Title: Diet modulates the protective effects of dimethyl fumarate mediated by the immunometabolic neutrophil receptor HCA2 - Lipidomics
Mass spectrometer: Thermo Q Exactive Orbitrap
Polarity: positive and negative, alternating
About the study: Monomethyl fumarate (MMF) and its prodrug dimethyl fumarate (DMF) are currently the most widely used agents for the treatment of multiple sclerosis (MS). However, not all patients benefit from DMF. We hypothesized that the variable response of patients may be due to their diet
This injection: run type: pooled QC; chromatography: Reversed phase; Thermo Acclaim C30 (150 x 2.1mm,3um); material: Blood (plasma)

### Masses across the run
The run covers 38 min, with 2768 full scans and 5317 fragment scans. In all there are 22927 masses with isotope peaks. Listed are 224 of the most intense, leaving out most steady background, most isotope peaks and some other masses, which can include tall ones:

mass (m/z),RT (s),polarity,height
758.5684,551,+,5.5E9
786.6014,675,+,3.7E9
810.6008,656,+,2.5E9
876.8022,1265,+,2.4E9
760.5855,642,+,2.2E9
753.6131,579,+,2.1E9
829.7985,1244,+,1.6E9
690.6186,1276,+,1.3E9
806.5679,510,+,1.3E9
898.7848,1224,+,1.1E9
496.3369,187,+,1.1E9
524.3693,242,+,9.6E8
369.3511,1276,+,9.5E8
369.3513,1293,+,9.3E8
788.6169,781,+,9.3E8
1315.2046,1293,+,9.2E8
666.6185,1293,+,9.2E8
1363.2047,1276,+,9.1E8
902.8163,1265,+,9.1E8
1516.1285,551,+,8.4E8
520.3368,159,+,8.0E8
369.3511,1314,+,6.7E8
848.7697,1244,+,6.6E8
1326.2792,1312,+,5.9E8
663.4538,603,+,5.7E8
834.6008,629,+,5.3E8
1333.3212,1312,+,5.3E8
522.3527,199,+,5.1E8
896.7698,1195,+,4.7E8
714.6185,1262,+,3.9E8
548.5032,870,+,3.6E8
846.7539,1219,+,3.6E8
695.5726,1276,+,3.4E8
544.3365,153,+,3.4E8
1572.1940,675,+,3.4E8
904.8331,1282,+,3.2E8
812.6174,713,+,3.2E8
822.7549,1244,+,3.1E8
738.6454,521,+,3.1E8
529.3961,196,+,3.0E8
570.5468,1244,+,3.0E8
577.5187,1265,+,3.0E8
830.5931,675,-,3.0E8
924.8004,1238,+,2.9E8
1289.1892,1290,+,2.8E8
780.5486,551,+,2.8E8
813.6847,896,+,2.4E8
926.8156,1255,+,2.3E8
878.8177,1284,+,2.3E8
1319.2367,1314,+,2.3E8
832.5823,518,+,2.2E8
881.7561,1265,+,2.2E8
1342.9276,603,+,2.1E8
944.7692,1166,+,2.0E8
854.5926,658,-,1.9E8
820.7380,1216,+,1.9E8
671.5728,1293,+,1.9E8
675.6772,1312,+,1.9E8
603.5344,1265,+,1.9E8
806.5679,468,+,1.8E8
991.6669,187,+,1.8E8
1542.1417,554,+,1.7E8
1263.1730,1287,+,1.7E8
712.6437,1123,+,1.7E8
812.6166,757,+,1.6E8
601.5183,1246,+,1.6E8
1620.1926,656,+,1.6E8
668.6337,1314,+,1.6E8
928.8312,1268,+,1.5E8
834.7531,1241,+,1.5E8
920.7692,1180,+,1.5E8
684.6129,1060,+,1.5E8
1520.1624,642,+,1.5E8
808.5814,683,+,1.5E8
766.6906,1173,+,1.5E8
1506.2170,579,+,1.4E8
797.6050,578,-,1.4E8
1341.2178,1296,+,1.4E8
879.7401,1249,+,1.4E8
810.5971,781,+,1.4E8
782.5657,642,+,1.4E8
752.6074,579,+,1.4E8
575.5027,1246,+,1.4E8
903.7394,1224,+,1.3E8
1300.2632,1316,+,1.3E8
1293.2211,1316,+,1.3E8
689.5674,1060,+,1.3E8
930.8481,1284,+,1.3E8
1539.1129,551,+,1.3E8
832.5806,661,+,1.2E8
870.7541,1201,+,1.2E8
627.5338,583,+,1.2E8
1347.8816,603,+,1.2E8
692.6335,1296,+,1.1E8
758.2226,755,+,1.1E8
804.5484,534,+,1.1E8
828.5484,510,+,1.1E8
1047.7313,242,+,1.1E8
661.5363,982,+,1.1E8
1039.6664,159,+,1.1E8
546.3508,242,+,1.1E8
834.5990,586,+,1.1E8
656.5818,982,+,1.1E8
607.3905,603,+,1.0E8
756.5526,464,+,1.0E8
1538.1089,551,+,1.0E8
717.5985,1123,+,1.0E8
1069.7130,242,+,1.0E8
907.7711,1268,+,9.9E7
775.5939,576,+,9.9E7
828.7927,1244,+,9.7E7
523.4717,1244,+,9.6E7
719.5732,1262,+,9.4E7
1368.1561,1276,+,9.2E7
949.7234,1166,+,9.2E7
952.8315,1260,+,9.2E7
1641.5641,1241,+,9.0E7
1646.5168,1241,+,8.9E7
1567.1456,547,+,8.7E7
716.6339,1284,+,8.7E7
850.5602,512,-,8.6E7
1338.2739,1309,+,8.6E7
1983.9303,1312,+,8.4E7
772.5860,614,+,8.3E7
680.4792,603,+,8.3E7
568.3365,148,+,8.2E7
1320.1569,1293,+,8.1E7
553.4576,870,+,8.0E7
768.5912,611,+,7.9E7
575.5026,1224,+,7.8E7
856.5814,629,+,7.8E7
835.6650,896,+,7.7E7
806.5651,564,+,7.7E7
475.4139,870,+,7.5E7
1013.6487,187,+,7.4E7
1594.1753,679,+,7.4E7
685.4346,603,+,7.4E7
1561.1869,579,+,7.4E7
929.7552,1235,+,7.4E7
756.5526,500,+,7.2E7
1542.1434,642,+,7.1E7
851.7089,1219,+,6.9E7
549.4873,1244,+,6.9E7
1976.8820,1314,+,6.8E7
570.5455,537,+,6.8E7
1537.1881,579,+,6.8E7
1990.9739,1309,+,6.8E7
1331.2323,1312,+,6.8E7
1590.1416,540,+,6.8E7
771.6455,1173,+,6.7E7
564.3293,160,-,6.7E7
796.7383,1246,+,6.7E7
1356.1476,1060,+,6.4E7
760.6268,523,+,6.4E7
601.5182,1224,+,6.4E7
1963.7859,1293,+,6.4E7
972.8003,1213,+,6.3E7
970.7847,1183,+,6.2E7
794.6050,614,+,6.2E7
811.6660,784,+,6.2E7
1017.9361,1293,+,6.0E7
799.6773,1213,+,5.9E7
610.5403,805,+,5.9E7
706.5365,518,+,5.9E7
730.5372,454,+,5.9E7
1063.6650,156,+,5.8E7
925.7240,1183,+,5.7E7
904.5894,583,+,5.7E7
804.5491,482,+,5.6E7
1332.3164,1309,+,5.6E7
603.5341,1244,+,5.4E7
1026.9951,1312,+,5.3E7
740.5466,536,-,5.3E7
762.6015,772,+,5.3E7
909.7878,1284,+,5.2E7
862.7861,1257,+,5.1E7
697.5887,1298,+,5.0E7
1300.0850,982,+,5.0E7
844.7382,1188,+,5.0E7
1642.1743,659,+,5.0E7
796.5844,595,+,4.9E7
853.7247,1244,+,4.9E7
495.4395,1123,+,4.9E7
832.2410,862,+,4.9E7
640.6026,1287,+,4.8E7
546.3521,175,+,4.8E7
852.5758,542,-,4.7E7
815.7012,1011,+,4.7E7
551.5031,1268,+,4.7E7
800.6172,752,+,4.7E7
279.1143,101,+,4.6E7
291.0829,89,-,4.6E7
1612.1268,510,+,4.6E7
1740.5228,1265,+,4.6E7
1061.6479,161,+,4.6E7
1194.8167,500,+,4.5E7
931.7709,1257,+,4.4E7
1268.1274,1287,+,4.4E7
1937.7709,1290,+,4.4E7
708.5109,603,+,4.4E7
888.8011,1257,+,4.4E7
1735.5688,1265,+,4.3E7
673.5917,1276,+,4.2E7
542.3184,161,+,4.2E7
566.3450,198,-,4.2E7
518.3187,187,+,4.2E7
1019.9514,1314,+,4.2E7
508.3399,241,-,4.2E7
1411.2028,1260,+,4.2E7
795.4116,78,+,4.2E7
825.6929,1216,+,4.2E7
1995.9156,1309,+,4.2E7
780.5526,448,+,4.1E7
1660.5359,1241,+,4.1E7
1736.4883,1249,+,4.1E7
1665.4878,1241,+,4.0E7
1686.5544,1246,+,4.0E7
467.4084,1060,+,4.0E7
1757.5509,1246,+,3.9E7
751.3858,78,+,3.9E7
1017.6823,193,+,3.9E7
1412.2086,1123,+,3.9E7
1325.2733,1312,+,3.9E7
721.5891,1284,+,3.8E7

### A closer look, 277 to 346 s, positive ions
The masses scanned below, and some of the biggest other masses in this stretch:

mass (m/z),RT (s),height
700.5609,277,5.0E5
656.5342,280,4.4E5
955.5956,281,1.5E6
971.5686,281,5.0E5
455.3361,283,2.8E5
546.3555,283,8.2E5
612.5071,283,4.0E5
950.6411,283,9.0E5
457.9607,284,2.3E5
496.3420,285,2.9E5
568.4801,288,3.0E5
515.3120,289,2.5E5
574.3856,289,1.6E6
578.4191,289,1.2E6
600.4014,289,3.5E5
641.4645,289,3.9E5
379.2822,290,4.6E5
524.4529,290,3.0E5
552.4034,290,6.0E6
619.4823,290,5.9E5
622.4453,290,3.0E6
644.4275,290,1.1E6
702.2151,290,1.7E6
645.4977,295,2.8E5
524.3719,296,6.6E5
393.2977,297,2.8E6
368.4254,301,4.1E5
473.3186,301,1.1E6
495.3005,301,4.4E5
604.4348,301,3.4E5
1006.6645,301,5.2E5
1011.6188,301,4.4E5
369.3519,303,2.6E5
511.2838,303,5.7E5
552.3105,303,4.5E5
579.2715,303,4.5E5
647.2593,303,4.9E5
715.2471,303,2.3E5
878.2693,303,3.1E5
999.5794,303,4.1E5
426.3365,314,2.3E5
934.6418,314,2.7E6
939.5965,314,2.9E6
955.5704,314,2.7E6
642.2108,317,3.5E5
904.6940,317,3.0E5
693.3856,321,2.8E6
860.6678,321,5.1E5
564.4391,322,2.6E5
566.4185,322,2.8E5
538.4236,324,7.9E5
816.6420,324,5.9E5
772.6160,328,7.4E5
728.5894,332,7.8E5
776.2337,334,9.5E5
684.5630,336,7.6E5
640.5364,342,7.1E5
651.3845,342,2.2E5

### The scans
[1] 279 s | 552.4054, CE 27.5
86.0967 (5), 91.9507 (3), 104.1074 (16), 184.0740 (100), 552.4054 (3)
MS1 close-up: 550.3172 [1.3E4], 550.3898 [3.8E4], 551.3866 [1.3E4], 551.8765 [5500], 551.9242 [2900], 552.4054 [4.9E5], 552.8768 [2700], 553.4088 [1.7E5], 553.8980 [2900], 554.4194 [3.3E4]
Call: Ion C28H59NO7P+, likely [M+H]+ of C28H58NO7P; structure open. Confidence 0.97. Class: Glycerophospholipids.
Peaks: 86.0967 C5H12N+ | 104.1074 C5H14NO+ | 184.0740 C5H15NO4P+ | 552.4054 C28H59NO7P+ (precursor)

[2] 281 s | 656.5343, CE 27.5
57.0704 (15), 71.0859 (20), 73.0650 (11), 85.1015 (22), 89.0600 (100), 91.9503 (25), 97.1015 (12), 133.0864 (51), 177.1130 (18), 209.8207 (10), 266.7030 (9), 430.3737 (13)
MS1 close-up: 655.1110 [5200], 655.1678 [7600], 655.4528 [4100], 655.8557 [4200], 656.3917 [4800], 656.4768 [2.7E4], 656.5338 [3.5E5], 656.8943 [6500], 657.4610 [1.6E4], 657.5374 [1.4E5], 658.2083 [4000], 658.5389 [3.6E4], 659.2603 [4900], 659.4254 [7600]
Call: Ion C34H74NO10+, likely [M+NH4]+ of C34H70O10; structure open. Confidence 0.95. Class: Organooxygen compounds.
Ranked candidates for C34H70O10 [M+NH4]+: CCCCCCCCCCCCCCCCOCCOCCOCCOCCOCCOCCOCCOCCOCCO (51%) | something else (49%)
Peaks: 57.0704 C4H9+ | 71.0859 C5H11+ | 73.0650 C4H9O+ | 85.1015 C6H13+ | 97.1015 C7H13+

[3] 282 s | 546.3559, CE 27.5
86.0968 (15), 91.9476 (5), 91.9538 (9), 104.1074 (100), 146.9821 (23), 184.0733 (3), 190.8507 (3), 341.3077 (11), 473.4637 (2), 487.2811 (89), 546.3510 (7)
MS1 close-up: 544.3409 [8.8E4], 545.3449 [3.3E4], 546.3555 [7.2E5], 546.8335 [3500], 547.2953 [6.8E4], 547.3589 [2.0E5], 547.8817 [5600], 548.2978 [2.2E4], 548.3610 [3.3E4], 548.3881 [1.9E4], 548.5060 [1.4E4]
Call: [M+Na]+ of LPC 18:0, C26H54NO7P; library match, given at the level the spectrum supports. (lysophosphatidylcholine).
Peaks: 86.0968 C5H12N+ | 104.1074 C5H14NO+ | 146.9821 C2H5NaO4P+ | 341.3077 C21H41O3+ | 487.2811 C23H45NaO7P+ (C3H9N lost) | 546.3510 C26H54NNaO7P+ (precursor)

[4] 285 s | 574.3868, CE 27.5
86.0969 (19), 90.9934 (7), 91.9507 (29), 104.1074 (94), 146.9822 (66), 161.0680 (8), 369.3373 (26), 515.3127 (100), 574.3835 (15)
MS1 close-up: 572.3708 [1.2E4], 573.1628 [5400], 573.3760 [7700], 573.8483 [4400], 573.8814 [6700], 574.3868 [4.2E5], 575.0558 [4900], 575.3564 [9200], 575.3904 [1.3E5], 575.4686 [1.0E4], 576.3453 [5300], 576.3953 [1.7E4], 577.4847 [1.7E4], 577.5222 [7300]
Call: Comes out with scan 1, and the two masses fit one molecule, C28H58NO7P, as [M+H]+ there and [M+Na]+ here. Likely the lipid PC O-20:0 (C28H58NO7P, [M+Na]+). Another ion of the same compound would help confirm this. Confidence 0.72.
Peaks: 86.0969 C5H12N+ | 104.1074 C5H14NO+ | 146.9822 C2H5NaO4P+ | 369.3373 C23H45O3+ | 515.3127 C25H49NaO7P+ (C3H9N lost) | 574.3835 C28H58NNaO7P+ (precursor)

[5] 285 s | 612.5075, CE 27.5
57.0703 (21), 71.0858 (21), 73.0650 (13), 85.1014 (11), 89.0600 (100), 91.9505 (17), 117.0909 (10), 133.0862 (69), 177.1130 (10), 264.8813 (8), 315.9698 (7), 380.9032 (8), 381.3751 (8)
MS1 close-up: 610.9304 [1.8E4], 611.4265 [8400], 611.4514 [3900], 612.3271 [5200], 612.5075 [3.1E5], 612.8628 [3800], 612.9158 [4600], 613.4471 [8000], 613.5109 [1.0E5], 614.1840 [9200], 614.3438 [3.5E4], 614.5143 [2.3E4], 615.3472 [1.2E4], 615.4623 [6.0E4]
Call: [M+NH4]+ of C32H66O9; a weak lead is CCCCCCCCCCCCCCCCOCCOCCOCCOCCOCCOCCOCCOCCO or something close to it. Confidence 0.68. Class: Organooxygen compounds.
Peaks: 57.0703 C4H9+ | 71.0858 C5H11+ | 73.0650 C4H9O+ | 85.1014 C6H13+ | 117.0909 C6H13O2+

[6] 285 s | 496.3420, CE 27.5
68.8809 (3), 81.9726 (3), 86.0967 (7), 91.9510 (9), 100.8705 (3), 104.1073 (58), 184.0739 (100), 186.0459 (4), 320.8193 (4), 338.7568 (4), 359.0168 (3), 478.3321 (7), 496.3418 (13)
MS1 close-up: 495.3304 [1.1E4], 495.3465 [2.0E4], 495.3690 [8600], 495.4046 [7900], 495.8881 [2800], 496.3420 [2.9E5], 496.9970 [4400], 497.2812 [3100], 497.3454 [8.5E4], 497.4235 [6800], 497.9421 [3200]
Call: Level 3: LPC 16:0 | C24H50NO7P | [M+H]+.
Peaks: 86.0967 C5H12N+ | 104.1073 C5H14NO+ | 184.0739 C5H15NO4P+ | 478.3321 C24H49NO6P+ (H2O lost) | 496.3418 C24H51NO7P+ (precursor)

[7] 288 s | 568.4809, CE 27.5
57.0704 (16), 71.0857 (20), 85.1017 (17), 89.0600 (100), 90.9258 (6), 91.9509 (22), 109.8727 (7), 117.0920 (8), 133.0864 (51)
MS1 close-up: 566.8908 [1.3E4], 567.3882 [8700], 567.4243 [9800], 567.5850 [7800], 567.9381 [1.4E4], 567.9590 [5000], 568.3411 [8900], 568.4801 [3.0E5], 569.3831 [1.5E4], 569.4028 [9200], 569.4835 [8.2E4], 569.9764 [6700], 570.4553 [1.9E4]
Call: [M+NH4]+ of C30H62O8; a weak lead is CCCCCCCCCCCCCCCCOCCOCCOCCOCCOCCOCCOCCO or something close to it. Confidence 0.63. Class: Organooxygen compounds.
Peaks: 57.0704 C4H9+ | 71.0857 C5H11+ | 85.1017 C6H13+ | 117.0920 C6H13O2+

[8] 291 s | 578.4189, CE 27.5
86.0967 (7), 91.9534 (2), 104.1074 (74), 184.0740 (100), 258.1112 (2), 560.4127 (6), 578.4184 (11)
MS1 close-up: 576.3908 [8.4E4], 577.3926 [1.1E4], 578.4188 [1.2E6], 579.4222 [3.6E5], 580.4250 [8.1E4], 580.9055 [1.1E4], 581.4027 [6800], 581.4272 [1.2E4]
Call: [M+H]+ of LPC 22:1, C30H60NO7P (rule-based lipid annotation).
Peaks: 86.0967 C5H12N+ | 104.1074 C5H14NO+ | 184.0740 C5H15NO4P+ | 560.4127 C30H59NO6P+ (H2O lost) | 578.4184 C30H61NO7P+ (precursor)

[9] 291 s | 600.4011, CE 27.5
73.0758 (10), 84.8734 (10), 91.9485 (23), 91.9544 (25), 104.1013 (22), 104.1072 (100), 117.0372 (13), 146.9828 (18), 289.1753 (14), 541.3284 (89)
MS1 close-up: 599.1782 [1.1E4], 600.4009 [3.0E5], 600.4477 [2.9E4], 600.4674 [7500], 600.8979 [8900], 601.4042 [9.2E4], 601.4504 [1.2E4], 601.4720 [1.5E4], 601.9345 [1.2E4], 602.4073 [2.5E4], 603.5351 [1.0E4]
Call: Elutes with scan 8, and together they fit one molecule, C30H60NO7P, as [M+H]+ there and [M+Na]+ here. The ion is then C30H60NNaO7P+.
Peaks: 104.1072 C5H14NO+ | 146.9828 C2H5NaO4P+ | 541.3284 C27H51NaO7P+ (C3H9N lost)

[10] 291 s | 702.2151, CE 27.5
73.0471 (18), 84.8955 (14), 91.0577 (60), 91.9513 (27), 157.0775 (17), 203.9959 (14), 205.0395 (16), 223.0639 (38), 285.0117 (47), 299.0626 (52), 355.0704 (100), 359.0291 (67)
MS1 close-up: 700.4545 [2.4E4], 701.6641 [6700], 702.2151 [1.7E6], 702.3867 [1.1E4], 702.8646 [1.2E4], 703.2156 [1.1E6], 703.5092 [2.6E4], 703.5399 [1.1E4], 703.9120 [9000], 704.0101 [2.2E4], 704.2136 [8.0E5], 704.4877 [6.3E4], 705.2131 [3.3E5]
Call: Reads as siloxane background ion. Confidence 0.95.

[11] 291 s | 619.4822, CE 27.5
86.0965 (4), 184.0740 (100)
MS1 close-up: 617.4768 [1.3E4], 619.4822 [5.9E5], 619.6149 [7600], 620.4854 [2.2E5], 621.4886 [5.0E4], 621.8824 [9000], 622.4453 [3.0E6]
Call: [M+H]+ of SM 28:1;O2, C33H67N2O6P. Confidence 1.00.
Peaks: 184.0740 C5H15NO4P+

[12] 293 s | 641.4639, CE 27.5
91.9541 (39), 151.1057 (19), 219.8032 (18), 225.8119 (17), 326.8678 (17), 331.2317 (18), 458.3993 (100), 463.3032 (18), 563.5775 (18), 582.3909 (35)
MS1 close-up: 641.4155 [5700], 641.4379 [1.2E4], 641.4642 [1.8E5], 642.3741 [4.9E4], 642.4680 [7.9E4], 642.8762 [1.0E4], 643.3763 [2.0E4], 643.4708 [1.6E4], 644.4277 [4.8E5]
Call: Elutes with scan 11, and the two masses fit one molecule, C33H67N2O6P, as [M+H]+ there and [M+Na]+ here. So this ion is probably C33H67N2NaO6P+.
Peaks: 582.3909 C30H58NNaO6P+ (C3H9N lost)

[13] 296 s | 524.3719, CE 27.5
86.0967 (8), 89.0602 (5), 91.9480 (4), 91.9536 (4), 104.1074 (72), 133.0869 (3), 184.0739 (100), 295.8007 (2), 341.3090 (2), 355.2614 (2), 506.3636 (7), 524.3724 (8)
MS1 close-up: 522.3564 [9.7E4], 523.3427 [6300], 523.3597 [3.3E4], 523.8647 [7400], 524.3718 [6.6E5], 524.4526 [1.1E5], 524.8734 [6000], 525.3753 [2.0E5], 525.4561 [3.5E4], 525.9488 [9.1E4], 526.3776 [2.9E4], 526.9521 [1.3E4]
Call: Level 3: LPC 18:0 | C26H54NO7P | [M+H]+. The spectrum gives chain length, not branching or attachment site.
Peaks: 86.0967 C5H12N+ | 104.1074 C5H14NO+ | 184.0739 C5H15NO4P+ | 506.3636 C26H53NO6P+ (H2O lost) | 524.3724 C26H55NO7P+ (precursor)

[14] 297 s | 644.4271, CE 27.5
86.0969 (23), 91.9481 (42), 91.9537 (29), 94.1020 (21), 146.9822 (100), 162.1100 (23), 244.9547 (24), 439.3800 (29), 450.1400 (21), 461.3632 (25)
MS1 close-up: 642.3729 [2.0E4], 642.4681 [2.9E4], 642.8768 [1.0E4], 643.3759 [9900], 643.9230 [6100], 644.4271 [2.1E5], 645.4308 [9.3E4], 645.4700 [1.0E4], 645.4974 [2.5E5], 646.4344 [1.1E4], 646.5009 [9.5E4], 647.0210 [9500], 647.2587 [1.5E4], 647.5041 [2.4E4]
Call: Ion C32H64NNaO8P+, likely [M+Na]+ of C32H64NO8P; structure open. Confidence 0.75. Class: Glycerophospholipids. Another ion of the same compound would help confirm this.
Peaks: 86.0969 C5H12N+ | 146.9822 C2H5NaO4P+

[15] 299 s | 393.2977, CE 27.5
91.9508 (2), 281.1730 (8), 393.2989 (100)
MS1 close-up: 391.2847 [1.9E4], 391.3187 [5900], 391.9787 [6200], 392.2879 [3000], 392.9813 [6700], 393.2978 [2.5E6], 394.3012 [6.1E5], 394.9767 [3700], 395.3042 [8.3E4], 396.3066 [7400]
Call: Ion formula probably C22H42NaO4+. Confidence 0.55.
Ranked candidates for C22H42O4 [M+Na]+: Di(2-ethylhexyl) adipate, CCCCC(CC)COC(=O)CCCCC(=O)OCC(CC)CCCC (11%) | Dioctyl adipate, CCCCCCCCOC(=O)CCCCC(=O)OCCCCCCCC (11%) | something else (78%)
Peaks: 281.1730 C14H26NaO4+ | 393.2989 C22H42NaO4+ (precursor)

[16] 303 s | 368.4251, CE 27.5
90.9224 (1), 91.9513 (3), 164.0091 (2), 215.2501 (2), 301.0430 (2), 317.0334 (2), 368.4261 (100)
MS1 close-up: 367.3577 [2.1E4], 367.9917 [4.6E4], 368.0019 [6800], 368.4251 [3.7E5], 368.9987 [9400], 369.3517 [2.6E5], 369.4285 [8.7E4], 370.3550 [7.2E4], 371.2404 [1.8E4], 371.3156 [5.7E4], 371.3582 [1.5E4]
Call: Ion formula probably C25H54N+.

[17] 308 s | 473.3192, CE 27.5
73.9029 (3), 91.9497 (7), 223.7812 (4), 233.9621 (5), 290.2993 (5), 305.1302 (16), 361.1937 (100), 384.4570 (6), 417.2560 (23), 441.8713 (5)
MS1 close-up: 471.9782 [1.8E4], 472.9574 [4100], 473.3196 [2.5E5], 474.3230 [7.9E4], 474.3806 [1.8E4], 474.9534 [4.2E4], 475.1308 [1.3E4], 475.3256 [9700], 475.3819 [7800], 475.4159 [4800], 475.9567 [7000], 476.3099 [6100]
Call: Ion formula probably C29H46O3P+. Confidence 0.72. Class: Benzene and substituted derivatives.
Peaks: 305.1302 C17H22O3P+ | 361.1937 C21H30O3P+ | 417.2560 C25H38O3P+ (C4H8 lost)

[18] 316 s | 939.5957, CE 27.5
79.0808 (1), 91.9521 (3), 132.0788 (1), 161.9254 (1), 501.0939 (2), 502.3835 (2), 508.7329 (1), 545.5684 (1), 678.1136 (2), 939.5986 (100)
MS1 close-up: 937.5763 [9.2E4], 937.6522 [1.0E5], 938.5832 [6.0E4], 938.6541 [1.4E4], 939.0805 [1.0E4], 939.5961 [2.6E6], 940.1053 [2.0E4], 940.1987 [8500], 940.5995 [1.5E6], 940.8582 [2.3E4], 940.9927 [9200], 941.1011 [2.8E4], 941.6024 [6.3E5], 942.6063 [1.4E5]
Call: Ion formula probably C56H84NaO10+. This scan alone may not settle the call.

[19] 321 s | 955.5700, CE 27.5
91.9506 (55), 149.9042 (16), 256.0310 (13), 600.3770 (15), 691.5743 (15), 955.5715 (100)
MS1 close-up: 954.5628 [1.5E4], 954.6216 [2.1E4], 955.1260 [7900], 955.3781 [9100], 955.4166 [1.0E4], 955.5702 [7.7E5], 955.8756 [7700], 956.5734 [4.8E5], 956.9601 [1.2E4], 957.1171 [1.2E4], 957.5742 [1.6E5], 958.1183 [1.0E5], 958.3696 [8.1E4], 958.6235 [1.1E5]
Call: Comes out with scan 18, and the two masses fit one molecule, C56H84O10, as [M+Na]+ there and [M+K]+ here. The ion is then C56H84KO10+.

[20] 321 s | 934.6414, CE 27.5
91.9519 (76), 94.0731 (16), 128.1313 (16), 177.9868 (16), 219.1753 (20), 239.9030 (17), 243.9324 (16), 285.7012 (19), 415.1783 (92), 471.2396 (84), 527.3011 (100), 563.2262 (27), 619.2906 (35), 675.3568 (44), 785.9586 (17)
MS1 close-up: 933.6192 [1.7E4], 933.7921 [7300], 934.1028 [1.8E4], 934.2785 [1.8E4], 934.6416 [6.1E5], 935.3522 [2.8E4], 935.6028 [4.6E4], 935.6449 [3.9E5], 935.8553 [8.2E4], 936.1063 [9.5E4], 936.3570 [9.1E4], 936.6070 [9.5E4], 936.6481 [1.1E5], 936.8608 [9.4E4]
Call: Appears at about the same time as scan 18, and together they fit one molecule, C56H84O10, as [M+Na]+ there and [M+NH4]+ here. That would make the ion C56H88NO10+.

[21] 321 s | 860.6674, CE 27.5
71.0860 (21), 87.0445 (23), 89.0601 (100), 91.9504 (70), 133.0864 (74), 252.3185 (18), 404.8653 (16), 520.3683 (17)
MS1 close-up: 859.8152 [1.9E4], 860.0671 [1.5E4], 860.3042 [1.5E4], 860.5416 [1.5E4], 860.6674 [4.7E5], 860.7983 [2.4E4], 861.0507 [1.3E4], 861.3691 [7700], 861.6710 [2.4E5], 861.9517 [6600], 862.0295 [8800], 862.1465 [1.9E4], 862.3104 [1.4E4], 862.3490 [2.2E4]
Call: Ion C44H94NO14+, likely [M+NH4]+ of C44H90O14; structure open. Confidence 0.73.
Ranked candidates for C44H90O14 [M+NH4]+: CCCCCCCCCCCCCCCCCCOCCOCCOCCOCCOCCOCCOCCOCCOCCOCCOCCOCCOCCO (46%) | something else (54%)
Peaks: 71.0860 C5H11+ | 87.0445 C4H7O2+ | 89.0601 C4H9O2+ | 133.0864 C6H13O3+

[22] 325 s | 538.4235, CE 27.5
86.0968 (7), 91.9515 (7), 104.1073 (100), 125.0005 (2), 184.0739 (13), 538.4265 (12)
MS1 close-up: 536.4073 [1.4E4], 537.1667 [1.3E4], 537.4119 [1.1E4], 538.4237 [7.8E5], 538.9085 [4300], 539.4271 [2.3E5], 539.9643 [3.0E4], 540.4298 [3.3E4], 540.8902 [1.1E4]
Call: Ion formula C28H61NO6P+; adduct and structure open. Confidence 1.00. Class: Glycerophospholipids.
Peaks: 86.0968 C5H12N+ | 104.1073 C5H14NO+ | 184.0739 C5H15NO4P+ | 538.4265 C28H61NO6P+ (precursor)

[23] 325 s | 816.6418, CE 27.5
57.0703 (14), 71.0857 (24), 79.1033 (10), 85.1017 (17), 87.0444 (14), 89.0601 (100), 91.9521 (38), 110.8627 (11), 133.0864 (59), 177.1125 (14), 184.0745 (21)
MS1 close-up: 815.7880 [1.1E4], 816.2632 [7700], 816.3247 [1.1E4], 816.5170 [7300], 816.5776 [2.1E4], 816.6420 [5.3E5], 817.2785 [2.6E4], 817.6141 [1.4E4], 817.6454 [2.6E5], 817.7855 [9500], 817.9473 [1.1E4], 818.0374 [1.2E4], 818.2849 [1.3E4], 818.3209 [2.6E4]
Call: Ion C42H90NO13+, likely [M+NH4]+ of C42H86O13; structure open. Confidence 0.93. Class: Organooxygen compounds.
Ranked candidates for C42H86O13 [M+NH4]+: CCCCCCCCCCCCCCCCCCOCCOCCOCCOCCOCCOCCOCCOCCOCCOCCOCCOCCO (49%) | something else (51%)
Peaks: 57.0703 C4H9+ | 71.0857 C5H11+ | 85.1017 C6H13+ | 87.0444 C4H7O2+ | 89.0601 C4H9O2+ | 133.0864 C6H13O3+ | 177.1125 C8H17O4+

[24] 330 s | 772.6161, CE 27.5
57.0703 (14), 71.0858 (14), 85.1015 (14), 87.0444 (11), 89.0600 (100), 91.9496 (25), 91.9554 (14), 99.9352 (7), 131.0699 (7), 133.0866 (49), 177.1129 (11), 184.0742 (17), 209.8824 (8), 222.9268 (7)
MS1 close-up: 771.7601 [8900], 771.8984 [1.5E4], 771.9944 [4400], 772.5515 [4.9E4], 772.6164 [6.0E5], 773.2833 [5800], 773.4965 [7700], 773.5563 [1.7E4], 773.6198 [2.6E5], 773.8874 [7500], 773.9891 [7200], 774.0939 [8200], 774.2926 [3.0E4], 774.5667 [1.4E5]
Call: [M+NH4]+ of C40H82O12; a weak lead is CCCCCCCCCCCCCCCCCCOCCOCCOCCOCCOCCOCCOCCOCCOCCOCCOCCO or something close to it. Confidence 0.59. Class: Organooxygen compounds.
Peaks: 57.0703 C4H9+ | 71.0858 C5H11+ | 85.1015 C6H13+ | 87.0444 C4H7O2+ | 89.0600 C4H9O2+ | 131.0699 C6H11O3+ | 133.0866 C6H13O3+ | 177.1129 C8H17O4+

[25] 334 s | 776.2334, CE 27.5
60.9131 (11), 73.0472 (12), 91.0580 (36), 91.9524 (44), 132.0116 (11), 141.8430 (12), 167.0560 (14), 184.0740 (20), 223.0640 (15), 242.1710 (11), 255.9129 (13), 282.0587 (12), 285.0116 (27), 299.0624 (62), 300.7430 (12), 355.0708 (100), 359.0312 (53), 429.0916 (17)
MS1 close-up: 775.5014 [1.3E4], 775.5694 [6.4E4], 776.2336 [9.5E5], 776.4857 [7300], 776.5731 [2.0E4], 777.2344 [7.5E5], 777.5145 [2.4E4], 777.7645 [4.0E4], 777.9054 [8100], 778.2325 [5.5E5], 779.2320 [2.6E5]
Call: Reads as siloxane background ion. Confidence 0.95.

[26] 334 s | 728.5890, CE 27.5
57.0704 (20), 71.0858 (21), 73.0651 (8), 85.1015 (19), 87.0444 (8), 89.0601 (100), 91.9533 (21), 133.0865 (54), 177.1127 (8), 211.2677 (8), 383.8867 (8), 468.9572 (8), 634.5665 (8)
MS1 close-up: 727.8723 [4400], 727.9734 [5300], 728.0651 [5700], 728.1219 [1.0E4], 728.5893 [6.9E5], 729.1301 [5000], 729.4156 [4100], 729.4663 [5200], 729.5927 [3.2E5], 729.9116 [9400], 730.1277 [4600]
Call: [M+NH4]+ of C38H78O11; a weak lead is CCCCCCCCCCCCCCCCCCOCCOCCOCCOCCOCCOCCOCCOCCOCCOCCO or something close to it. Confidence 0.67. Class: Organooxygen compounds.
Peaks: 57.0704 C4H9+ | 71.0858 C5H11+ | 73.0651 C4H9O+ | 85.1015 C6H13+ | 87.0444 C4H7O2+ | 634.5665 C36H76NO7+ (C2H6O4 lost)

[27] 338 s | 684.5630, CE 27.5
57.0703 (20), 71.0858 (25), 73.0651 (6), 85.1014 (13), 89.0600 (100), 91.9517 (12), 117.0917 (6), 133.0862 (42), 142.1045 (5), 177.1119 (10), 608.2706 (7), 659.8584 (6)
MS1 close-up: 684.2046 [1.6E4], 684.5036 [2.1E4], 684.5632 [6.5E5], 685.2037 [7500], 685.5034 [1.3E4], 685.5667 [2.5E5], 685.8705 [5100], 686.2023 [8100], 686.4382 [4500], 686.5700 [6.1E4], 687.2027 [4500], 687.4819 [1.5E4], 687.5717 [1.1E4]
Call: [M+NH4]+ of C36H74O10; a weak lead is CCCCCCCCCCCCCCCCCCOCCOCCOCCOCCOCCOCCOCCOCCOCCO or something close to it. Confidence 0.53. Class: Organooxygen compounds.
Peaks: 57.0703 C4H9+ | 71.0858 C5H11+ | 73.0651 C4H9O+ | 85.1014 C6H13+ | 117.0917 C6H13O2+

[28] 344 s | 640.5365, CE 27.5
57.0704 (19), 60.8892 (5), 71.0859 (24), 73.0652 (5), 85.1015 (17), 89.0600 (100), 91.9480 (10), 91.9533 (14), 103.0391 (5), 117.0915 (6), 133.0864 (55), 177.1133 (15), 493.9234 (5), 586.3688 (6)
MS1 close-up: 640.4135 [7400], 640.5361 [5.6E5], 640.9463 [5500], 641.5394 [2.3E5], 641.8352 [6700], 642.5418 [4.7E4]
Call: [M+NH4]+ of C34H70O9; a weak lead is CCCCCCCCCCCCCCCCCCOCCOCCOCCOCCOCCOCCOCCOCCO or something close to it. Confidence 0.67. Class: Organooxygen compounds.
Peaks: 57.0704 C4H9+ | 71.0859 C5H11+ | 73.0652 C4H9O+ | 85.1015 C6H13+ | 103.0391 C4H7O3+ | 117.0915 C6H13O2+

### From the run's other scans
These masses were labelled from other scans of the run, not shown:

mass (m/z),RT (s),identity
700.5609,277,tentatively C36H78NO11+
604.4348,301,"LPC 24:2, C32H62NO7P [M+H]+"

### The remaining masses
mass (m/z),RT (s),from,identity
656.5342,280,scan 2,probably C34H70O10 [M+NH4]+
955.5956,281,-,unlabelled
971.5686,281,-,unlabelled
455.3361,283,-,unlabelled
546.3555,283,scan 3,"putatively LPC 18:0, C26H54NO7P [M+Na]+"
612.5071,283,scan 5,"tentatively CCCCCCCCCCCCCCCCOCCOCCOCCOCCOCCOCCOCCOCCO or an isomer, C32H66O9 [M+NH4]+, usually a lab contaminant"
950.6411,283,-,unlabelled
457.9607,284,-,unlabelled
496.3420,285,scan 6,"LPC 16:0, C24H50NO7P [M+H]+"
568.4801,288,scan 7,"tentatively CCCCCCCCCCCCCCCCOCCOCCOCCOCCOCCOCCOCCO or an isomer, C30H62O8 [M+NH4]+, usually a lab contaminant"
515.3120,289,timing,probably an in-source fragment of the molecule that gives 574.3856 (likely PC O-20:0)
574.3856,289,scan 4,"likely PC O-20:0, C28H58NO7P [M+Na]+"
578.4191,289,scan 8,"LPC 22:1, C30H60NO7P [M+H]+"
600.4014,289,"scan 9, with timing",probably [M+Na]+ of the molecule that gives 578.4191 (LPC 22:1)
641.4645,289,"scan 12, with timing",probably [M+Na]+ of the molecule that gives 619.4823 (SM 28:1;O2)
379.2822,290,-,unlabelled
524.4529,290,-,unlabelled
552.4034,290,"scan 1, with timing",probably [M+H]+ of the molecule that gives 574.3856 (likely PC O-20:0)
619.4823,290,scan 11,"SM 28:1;O2, C33H67N2O6P [M+H]+"
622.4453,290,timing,probably [M+H]+ of the molecule that gives 644.4275 (C32H64NO8P)
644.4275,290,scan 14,probably C32H64NO8P [M+Na]+
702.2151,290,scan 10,probably a siloxane background ion
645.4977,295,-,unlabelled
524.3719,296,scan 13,"LPC 18:0, C26H54NO7P [M+H]+"
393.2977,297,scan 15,tentatively C22H42NaO4+
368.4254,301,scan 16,tentatively C25H54N+
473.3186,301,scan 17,tentatively C29H46O3P+
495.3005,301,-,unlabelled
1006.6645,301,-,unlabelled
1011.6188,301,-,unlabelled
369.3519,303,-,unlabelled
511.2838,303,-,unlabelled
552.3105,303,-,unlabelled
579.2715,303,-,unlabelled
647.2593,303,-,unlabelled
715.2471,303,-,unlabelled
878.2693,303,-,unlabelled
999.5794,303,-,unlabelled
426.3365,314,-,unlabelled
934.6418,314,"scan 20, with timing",probably [M+NH4]+ of the molecule that gives 939.5965 (tentatively C56H84O10)
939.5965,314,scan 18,"tentatively C56H84NaO10+, which with 934.6418 and 955.5704 fits [M+Na]+ of C56H84O10"
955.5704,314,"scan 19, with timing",probably [M+K]+ of the molecule that gives 939.5965 (tentatively C56H84O10)
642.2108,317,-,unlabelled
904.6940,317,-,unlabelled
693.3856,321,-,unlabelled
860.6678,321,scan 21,probably C44H90O14 [M+NH4]+
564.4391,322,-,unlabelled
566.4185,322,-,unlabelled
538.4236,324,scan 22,C28H61NO6P+
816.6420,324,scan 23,probably C42H86O13 [M+NH4]+
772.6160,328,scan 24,"tentatively CCCCCCCCCCCCCCCCCCOCCOCCOCCOCCOCCOCCOCCOCCOCCOCCOCCO or an isomer, C40H82O12 [M+NH4]+, usually a lab contaminant"
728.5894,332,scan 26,"tentatively CCCCCCCCCCCCCCCCCCOCCOCCOCCOCCOCCOCCOCCOCCOCCOCCO or an isomer, C38H78O11 [M+NH4]+, usually a lab contaminant"
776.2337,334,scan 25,probably a siloxane background ion
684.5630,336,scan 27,"tentatively CCCCCCCCCCCCCCCCCCOCCOCCOCCOCCOCCOCCOCCOCCOCCO or an isomer, C36H74O10 [M+NH4]+, usually a lab contaminant"
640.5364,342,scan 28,"tentatively CCCCCCCCCCCCCCCCCCOCCOCCOCCOCCOCCOCCOCCOCCO or an isomer, C34H70O9 [M+NH4]+, usually a lab contaminant"
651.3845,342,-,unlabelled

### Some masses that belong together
- At 289 s, 3 masses probably come from one molecule, likely PC O-20:0 (C28H58NO7P): 574.3856 [M+Na]+, 552.4034 [M+H]+ and 515.3120 fragment.
- At 289 s, 2 masses probably come from one molecule, LPC 22:1 (C30H60NO7P): 578.4191 [M+H]+ and 600.4014 [M+Na]+.
- At 290 s, 2 masses probably come from one molecule, SM 28:1;O2 (C33H67N2O6P): 619.4823 [M+H]+ and 641.4645 [M+Na]+.
- At 290 s, 2 masses probably come from one molecule, C32H64NO8P: 644.4275 [M+Na]+ and 622.4453 [M+H]+.
- At 314 s, 3 masses probably come from one molecule, C56H84O10: 939.5965 [M+Na]+, 934.6418 [M+NH4]+ and 955.5704 [M+K]+.